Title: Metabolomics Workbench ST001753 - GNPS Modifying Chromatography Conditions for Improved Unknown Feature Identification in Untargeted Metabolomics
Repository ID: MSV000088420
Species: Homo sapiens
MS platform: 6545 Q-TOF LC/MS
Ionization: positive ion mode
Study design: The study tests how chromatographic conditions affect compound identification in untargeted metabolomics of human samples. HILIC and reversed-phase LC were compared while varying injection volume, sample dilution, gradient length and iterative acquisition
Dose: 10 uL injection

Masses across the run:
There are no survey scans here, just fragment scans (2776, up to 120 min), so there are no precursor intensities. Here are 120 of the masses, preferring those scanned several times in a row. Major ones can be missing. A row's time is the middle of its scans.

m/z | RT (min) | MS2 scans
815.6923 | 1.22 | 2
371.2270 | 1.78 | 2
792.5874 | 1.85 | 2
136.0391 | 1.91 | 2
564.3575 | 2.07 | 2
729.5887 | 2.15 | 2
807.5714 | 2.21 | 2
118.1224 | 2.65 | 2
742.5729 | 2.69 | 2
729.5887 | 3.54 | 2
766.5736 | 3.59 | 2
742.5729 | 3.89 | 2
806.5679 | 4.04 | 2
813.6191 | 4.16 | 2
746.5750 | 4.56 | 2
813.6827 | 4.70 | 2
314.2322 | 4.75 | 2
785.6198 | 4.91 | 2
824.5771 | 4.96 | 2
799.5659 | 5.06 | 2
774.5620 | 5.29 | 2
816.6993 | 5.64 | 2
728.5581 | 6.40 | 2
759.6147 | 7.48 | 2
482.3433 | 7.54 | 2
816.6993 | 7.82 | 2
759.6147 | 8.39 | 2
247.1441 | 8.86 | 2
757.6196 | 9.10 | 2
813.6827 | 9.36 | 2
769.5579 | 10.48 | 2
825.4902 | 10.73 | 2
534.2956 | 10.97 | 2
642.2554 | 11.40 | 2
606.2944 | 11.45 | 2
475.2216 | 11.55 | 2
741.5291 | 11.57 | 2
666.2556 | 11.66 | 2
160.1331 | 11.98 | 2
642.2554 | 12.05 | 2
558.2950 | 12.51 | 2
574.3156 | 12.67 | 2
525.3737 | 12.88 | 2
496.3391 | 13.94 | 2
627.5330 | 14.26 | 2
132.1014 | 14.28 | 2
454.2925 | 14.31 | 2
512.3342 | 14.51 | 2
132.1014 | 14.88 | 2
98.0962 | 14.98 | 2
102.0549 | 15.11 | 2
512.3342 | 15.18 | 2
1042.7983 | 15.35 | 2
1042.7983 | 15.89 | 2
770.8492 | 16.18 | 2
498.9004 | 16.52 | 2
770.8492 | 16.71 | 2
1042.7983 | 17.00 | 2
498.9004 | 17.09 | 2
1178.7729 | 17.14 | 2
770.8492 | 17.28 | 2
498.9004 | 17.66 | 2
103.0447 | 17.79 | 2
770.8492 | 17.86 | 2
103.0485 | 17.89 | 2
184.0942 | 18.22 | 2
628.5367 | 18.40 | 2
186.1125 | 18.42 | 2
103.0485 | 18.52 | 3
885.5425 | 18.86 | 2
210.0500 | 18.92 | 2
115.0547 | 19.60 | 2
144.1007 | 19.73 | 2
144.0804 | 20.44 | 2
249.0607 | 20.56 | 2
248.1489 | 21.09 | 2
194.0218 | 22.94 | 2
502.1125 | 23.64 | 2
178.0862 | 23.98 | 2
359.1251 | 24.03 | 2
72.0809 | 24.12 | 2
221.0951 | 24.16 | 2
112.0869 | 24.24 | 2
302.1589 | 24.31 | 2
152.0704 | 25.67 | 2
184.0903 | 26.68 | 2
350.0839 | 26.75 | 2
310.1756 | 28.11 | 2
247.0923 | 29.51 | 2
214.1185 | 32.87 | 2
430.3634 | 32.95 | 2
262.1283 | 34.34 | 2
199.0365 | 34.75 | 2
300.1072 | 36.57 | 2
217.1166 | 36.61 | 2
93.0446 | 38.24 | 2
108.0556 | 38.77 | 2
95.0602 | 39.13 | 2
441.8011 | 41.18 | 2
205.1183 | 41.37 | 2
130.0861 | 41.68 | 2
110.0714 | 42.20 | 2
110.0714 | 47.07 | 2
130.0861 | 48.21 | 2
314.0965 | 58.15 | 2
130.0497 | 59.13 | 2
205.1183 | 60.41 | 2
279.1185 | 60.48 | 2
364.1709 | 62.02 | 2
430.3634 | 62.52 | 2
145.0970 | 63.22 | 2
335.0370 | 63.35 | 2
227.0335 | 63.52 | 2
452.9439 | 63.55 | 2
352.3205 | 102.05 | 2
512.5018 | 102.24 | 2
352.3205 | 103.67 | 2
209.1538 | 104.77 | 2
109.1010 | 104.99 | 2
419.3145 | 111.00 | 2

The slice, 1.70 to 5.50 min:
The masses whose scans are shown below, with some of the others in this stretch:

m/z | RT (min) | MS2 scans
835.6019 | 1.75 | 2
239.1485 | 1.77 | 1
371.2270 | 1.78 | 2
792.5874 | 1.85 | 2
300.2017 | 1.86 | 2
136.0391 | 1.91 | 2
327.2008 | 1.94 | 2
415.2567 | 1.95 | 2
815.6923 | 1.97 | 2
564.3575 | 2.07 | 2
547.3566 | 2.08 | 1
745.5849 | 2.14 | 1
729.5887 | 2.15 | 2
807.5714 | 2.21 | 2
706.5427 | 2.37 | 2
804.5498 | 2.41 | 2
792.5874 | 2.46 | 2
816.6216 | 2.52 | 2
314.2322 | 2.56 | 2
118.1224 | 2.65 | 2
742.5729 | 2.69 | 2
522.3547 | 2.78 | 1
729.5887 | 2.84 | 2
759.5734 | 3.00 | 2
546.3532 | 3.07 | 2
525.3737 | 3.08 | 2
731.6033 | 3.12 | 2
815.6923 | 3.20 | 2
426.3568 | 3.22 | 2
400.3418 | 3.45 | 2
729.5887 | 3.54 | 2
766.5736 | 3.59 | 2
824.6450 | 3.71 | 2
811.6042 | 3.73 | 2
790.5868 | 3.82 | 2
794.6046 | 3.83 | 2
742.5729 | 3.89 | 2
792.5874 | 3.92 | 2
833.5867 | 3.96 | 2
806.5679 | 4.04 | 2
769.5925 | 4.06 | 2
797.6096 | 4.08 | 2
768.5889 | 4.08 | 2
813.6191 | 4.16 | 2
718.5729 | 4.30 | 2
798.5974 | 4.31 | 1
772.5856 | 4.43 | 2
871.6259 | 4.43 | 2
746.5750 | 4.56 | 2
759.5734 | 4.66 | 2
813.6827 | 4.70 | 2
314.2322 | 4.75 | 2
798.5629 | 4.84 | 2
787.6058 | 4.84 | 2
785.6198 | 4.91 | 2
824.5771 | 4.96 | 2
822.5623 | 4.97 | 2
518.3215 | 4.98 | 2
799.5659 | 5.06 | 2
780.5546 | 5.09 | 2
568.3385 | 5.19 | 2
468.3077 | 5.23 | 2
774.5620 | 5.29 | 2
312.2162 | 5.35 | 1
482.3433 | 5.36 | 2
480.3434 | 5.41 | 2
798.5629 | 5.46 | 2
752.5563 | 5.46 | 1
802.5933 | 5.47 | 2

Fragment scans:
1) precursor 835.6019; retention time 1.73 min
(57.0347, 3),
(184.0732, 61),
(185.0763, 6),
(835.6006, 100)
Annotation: Likely the lipid PC 40:6 (C48H84NO8P, [M+H]+). The selected precursor is its M+1 isotope peak.

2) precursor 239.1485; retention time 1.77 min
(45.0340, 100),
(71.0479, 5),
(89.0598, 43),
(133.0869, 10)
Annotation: Likely pentaethylene glycol, OCCOCCOCCOCCOCCO or a close isomer (C10H22O6, [M+H]+). Likely class: Organooxygen compounds.
Possible structures for C10H22O6 [M+H]+ (probability):
  pentaethylene glycol, OCCOCCOCCOCCOCCO (33%)
  other (67%)
Peak assignments:
  m/z 45.0340 C2H5O+
  m/z 89.0598 C4H9O2+

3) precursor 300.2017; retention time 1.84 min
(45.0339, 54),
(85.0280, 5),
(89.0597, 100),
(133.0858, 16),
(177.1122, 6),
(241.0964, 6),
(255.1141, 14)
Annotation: Likely Hexaethylene glycol, OCCOCCOCCOCCOCCOCCO (C12H26O7, [M+NH4]+).
Possible structures for C12H26O7 [M+NH4]+ (probability):
  Hexaethylene glycol, OCCOCCOCCOCCOCCOCCO (89%)
  other (11%)
Peak assignments:
  m/z 45.0339 C2H5O+
  m/z 85.0280 C4H5O2+
  m/z 89.0597 C4H9O2+ (piece *CCOCCO)
  m/z 133.0858 C6H13O3+ (piece *CCOCCOCCO)

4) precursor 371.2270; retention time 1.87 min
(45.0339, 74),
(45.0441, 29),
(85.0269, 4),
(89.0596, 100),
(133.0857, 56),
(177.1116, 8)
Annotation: Tentative composition C16H35O9+.
Peak assignments:
  m/z 45.0339 C2H5O+
  m/z 89.0596 C4H9O2+
  m/z 133.0857 C6H13O3+
  m/z 177.1116 C8H17O4+

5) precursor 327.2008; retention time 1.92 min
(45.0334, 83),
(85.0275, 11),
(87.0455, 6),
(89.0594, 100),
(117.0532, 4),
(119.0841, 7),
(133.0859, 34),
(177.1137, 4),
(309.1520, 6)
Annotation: Likely heptaethylene glycol, OCCOCCOCCOCCOCCOCCOCCO or a close isomer (C14H30O8, [M+H]+). Likely class: Organooxygen compounds.
Possible structures for C14H30O8 [M+H]+ (probability):
  heptaethylene glycol, OCCOCCOCCOCCOCCOCCOCCO (45%)
  other (55%)
Peak assignments:
  m/z 45.0334 C2H5O+
  m/z 85.0275 C4H5O2+
  m/z 89.0594 C4H9O2+
  m/z 133.0859 C6H13O3+

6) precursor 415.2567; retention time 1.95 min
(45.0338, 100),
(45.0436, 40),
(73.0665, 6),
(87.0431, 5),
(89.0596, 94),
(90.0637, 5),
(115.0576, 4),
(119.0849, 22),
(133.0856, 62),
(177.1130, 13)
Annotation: By mass alone: 133.0856 C6H13O3+, 119.0849 C9H11+, 89.0596 C4H9O2+, 45.0338 C2H5O+. No confident formula. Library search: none.

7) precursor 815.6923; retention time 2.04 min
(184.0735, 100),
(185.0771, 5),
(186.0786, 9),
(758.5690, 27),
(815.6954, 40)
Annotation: Likely the lipid SM 42:2;O2 (C47H93N2O6P, [M+H]+). The selected precursor is its M+2 isotope peak.

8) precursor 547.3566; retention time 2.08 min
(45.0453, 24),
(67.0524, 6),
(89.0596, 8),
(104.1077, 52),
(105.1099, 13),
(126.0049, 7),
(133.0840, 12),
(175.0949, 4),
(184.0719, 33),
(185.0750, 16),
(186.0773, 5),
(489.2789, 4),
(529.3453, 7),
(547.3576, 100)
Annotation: Mass differences fit H2O to 529.3453. By mass alone: 89.0596 C4H9O2+. No confident formula. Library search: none.

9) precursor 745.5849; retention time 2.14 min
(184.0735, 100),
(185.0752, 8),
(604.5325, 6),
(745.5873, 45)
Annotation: Likely formula C41H81N2O7P ([M+H]+, ion C41H82N2O7P+).
Peak assignments:
  m/z 184.0735 C5H15NO4P+
  m/z 745.5873 precursor

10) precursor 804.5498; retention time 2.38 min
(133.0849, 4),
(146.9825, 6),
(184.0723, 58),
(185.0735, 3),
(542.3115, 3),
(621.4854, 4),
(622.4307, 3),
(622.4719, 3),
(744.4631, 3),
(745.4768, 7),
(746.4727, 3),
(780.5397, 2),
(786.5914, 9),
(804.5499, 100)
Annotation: Likely the lipid PC 38:7 (C46H78NO8P, [M+H]+).
Peak assignments:
  m/z 184.0723 C5H15NO4P+
  m/z 745.4768 C43H70O8P+ (C3H9N lost)
  m/z 746.4727 C42H69NO8P+ (C4H10 lost)
  m/z 804.5499 precursor

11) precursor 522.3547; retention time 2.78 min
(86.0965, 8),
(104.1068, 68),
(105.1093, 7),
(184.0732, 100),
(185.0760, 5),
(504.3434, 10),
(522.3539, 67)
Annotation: Lipid: LPC 18:1 (C26H52NO7P, [M+H]+). Double-bond position and branching are not determined.
Peak assignments:
  m/z 86.0965 C5H12N+
  m/z 104.1068 C5H14NO+
  m/z 184.0732 C5H15NO4P+
  m/z 504.3434 C26H51NO6P+ (H2O lost)
  m/z 522.3539 precursor

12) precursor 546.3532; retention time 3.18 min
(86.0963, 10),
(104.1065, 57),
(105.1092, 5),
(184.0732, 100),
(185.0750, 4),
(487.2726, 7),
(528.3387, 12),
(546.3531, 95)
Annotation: [M+H]+ of LPC 20:3, C28H52NO7P (rule-based lipid annotation). Double-bond position and branching are not determined.
Peak assignments:
  m/z 86.0963 C5H12N+
  m/z 104.1065 C5H14NO+
  m/z 184.0732 C5H15NO4P+
  m/z 546.3531 precursor

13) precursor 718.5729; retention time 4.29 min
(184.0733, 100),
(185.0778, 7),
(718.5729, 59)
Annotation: Lipid: PC O-32:1 (C40H80NO7P, [M+H]+).
Peak assignments:
  m/z 184.0733 C5H15NO4P+
  m/z 718.5729 precursor

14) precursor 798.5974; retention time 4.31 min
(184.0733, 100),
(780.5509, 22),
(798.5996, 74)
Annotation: Tentative composition C45H85NO8P+. Likely class: Glycerophospholipids.
Peak assignments:
  m/z 184.0733 C5H15NO4P+
  m/z 798.5996 precursor

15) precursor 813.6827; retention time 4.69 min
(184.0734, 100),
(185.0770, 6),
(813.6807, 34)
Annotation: Likely formula C47H93N2O6P ([M+H]+, ion C47H94N2O6P+).
Peak assignments:
  m/z 184.0734 C5H15NO4P+
  m/z 813.6807 precursor

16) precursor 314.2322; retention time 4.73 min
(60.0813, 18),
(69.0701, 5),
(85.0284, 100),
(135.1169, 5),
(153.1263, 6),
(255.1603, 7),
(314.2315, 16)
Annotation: Ion formula C17H32NO4+; adduct and structure open. Likely class: Fatty Acyls.
Peak assignments:
  m/z 60.0813 C3H10N+
  m/z 69.0701 C5H9+
  m/z 85.0284 C4H5O2+
  m/z 135.1169 C10H15+
  m/z 153.1263 C10H17O+
  m/z 314.2315 precursor

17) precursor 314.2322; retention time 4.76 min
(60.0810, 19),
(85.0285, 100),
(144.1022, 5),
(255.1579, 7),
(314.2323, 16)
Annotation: Ion formula C17H32NO4+; adduct and structure open. Likely class: Fatty Acyls.
Peak assignments:
  m/z 60.0810 C3H10N+
  m/z 85.0285 C4H5O2+
  m/z 144.1022 C7H14NO2+
  m/z 255.1579 C14H23O4+ (C3H9N lost)
  m/z 314.2323 precursor

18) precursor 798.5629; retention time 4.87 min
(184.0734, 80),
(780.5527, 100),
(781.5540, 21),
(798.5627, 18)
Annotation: [M+H]+ of PC 36:4;O, C44H80NO9P.
Peak assignments:
  m/z 184.0734 C5H15NO4P+
  m/z 780.5527 C44H79NO8P+ (H2O lost)
  m/z 798.5627 precursor

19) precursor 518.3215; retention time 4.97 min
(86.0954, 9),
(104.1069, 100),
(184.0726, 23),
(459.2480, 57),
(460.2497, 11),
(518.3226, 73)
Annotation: [M+Na]+ of LPC 16:0, C24H50NO7P; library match, given at the level the spectrum supports. Compound class: lysophosphatidylcholine.
Peak assignments:
  m/z 86.0954 C5H12N+
  m/z 104.1069 C5H14NO+
  m/z 459.2480 C21H41NaO7P+ (C3H9N lost)
  m/z 518.3226 precursor

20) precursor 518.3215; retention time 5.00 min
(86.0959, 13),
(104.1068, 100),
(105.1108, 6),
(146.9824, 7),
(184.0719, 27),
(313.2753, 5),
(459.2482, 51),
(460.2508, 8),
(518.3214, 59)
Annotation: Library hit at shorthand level: LPC 16:0 | C24H50NO7P | [M+Na]+. Branching and the place of the chain on the backbone are not determined.
Peak assignments:
  m/z 86.0959 C5H12N+
  m/z 104.1068 C5H14NO+
  m/z 146.9824 C2H5NaO4P+
  m/z 459.2482 C21H41NaO7P+ (C3H9N lost)
  m/z 518.3214 precursor

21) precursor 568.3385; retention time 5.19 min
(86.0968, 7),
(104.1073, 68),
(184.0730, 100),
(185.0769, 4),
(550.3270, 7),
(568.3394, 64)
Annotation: Likely formula C30H50NO7P ([M+H]+, ion C30H51NO7P+). Likely class: Glycerophospholipids.
Peak assignments:
  m/z 86.0968 C5H12N+
  m/z 104.1073 C5H14NO+
  m/z 184.0730 C5H15NO4P+
  m/z 550.3270 C30H49NO6P+ (H2O lost)
  m/z 568.3394 precursor

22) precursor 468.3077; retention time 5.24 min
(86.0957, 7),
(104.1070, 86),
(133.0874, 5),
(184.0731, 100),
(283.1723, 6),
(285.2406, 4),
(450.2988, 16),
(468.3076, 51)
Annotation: Fragments are those of a lysophosphatidylcholine. Mass fits LPC 14:0, C22H46NO7P, as [M+H]+.
Peak assignments:
  m/z 86.0957 C5H12N+
  m/z 104.1070 C5H14NO+
  m/z 184.0731 C5H15NO4P+
  m/z 450.2988 C22H45NO6P+ (H2O lost)
  m/z 468.3076 precursor

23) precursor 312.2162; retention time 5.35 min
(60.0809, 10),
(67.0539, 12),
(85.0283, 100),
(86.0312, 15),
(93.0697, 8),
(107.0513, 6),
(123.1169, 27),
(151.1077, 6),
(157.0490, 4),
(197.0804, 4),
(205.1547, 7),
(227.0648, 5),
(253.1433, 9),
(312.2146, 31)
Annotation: CAR 10:2, C17H29NO4, [M+H]+; acylcarnitine by its class-specific fragments.
Peak assignments:
  m/z 60.0809 C3H10N+
  m/z 67.0539 C5H7+
  m/z 85.0283 C4H5O2+
  m/z 93.0697 C7H9+
  m/z 123.1169 C9H15+
  m/z 157.0490 C7H9O4+
  m/z 197.0804 C10H13O4+
  m/z 253.1433 C14H21O4+ (C3H9N lost)
  m/z 312.2146 precursor

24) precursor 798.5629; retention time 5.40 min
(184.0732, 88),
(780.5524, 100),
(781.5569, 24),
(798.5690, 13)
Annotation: [M+H]+ of PC 36:4;O, C44H80NO9P.
Peak assignments:
  m/z 184.0732 C5H15NO4P+
  m/z 780.5524 C44H79NO8P+ (H2O lost)
  m/z 798.5690 precursor

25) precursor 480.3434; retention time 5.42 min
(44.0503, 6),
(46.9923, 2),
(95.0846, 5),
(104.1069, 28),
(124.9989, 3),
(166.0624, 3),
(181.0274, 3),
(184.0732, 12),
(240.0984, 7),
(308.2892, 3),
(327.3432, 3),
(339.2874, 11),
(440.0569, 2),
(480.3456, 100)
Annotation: Likely formula C24H50NO6P ([M+H]+, ion C24H51NO6P+). Likely class: Glycerophospholipids. A better scan would help confirm this.
Peak assignments:
  m/z 44.0503 C2H6N+
  m/z 95.0846 C7H11+
  m/z 104.1069 C5H14NO+
  m/z 124.9989 C2H6O4P+
  m/z 166.0624 C5H13NO3P+
  m/z 184.0732 C5H15NO4P+
  m/z 240.0984 C8H19NO5P+
  m/z 480.3456 precursor

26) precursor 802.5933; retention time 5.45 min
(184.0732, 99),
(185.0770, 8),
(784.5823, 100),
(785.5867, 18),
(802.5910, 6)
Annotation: Likely formula C44H84NO9P ([M+H]+, ion C44H85NO9P+). Likely class: Glycerophospholipids.
Peak assignments:
  m/z 184.0732 C5H15NO4P+
  m/z 784.5823 C44H83NO8P+ (H2O lost)
  m/z 802.5910 precursor

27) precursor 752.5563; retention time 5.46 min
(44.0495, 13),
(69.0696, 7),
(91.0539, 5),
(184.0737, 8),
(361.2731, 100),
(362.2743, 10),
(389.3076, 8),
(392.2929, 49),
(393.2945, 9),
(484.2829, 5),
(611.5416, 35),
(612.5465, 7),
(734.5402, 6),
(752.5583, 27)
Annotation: Ion formula C43H79NO7P+; adduct and structure open. Likely class: Glycerophospholipids.
Peak assignments:
  m/z 44.0495 C2H6N+
  m/z 69.0696 C5H9+
  m/z 91.0539 C7H7+
  m/z 184.0737 C5H15NO4P+
  m/z 361.2731 C23H37O3+
  m/z 484.2829 C25H43NO6P+
  m/z 752.5583 precursor

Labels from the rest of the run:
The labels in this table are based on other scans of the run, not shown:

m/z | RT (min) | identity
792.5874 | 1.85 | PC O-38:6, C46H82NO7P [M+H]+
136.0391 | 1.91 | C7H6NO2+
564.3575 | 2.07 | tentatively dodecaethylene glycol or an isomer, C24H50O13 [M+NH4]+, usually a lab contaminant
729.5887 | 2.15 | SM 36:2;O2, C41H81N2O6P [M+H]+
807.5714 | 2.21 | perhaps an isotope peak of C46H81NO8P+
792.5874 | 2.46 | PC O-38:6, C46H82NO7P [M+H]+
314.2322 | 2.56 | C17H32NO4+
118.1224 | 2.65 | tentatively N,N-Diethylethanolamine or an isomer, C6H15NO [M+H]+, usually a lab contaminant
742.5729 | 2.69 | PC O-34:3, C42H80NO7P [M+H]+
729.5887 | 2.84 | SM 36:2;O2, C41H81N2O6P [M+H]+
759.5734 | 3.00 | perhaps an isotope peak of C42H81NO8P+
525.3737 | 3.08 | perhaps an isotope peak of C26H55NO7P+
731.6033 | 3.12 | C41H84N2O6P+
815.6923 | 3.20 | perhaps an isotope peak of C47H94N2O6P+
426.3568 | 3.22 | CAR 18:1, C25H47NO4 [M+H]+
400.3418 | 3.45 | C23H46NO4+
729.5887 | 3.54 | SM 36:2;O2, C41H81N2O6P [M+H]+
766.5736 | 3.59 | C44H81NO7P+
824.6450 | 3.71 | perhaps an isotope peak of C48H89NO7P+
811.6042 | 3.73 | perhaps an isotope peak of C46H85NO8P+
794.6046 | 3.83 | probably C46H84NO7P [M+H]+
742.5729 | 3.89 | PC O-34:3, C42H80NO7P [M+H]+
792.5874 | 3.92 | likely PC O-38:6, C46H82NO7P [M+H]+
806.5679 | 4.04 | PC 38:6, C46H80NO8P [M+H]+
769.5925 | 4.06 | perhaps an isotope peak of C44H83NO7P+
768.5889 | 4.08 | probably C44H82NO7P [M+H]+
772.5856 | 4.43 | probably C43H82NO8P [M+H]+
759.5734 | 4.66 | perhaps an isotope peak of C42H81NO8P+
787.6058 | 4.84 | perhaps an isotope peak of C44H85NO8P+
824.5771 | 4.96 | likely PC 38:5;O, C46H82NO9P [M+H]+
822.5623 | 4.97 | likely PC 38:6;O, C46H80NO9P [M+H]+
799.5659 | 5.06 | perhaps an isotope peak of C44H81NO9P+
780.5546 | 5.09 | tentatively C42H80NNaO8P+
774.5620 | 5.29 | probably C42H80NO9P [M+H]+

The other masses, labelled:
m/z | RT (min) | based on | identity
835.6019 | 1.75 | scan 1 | perhaps an isotope peak of C48H85NO8P+
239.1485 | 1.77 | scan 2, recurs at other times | likely pentaethylene glycol or an isomer, C10H22O6 [M+H]+, usually a lab contaminant (perhaps background, or a peak's tail)
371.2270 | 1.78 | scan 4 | tentatively C16H35O9+
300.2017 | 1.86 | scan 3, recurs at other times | likely Hexaethylene glycol, C12H26O7 [M+NH4]+, usually a lab contaminant (perhaps background, or a peak's tail)
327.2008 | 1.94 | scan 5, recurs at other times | likely heptaethylene glycol or an isomer, C14H30O8 [M+H]+, usually a lab contaminant (perhaps background, or a peak's tail)
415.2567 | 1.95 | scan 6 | no label
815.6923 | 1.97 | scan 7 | perhaps an isotope peak of C47H94N2O6P+
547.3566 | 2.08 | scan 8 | no label
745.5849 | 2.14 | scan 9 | probably C41H81N2O7P [M+H]+
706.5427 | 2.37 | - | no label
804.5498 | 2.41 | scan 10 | likely PC 38:7, C46H78NO8P [M+H]+
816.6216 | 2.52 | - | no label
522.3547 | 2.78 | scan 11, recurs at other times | LPC 18:1, C26H52NO7P [M+H]+ (perhaps background, or a peak's tail)
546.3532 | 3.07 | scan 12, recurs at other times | LPC 20:3, C28H52NO7P [M+H]+ (perhaps background, or a peak's tail)
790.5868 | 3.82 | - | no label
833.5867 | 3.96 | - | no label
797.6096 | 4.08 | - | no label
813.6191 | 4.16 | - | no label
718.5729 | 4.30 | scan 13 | PC O-32:1, C40H80NO7P [M+H]+
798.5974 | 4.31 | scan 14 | tentatively C45H85NO8P+
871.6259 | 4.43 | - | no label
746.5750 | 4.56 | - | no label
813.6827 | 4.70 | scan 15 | probably C47H93N2O6P [M+H]+
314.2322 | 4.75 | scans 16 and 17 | C17H32NO4+
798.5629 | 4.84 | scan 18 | PC 36:4;O, C44H80NO9P [M+H]+
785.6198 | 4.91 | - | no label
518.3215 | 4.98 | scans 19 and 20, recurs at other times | putatively LPC 16:0, C24H50NO7P [M+Na]+ (perhaps background, or a peak's tail)
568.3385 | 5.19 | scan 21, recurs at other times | probably C30H50NO7P [M+H]+ (perhaps background, or a peak's tail)
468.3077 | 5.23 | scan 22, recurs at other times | LPC 14:0, C22H46NO7P [M+H]+ (perhaps background, or a peak's tail)
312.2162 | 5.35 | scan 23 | CAR 10:2, C17H29NO4 [M+H]+
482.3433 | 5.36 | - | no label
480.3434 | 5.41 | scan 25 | probably C24H50NO6P [M+H]+
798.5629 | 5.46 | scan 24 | PC 36:4;O, C44H80NO9P [M+H]+
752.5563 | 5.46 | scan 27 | C43H79NO7P+
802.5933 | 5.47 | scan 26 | probably C44H84NO9P [M+H]+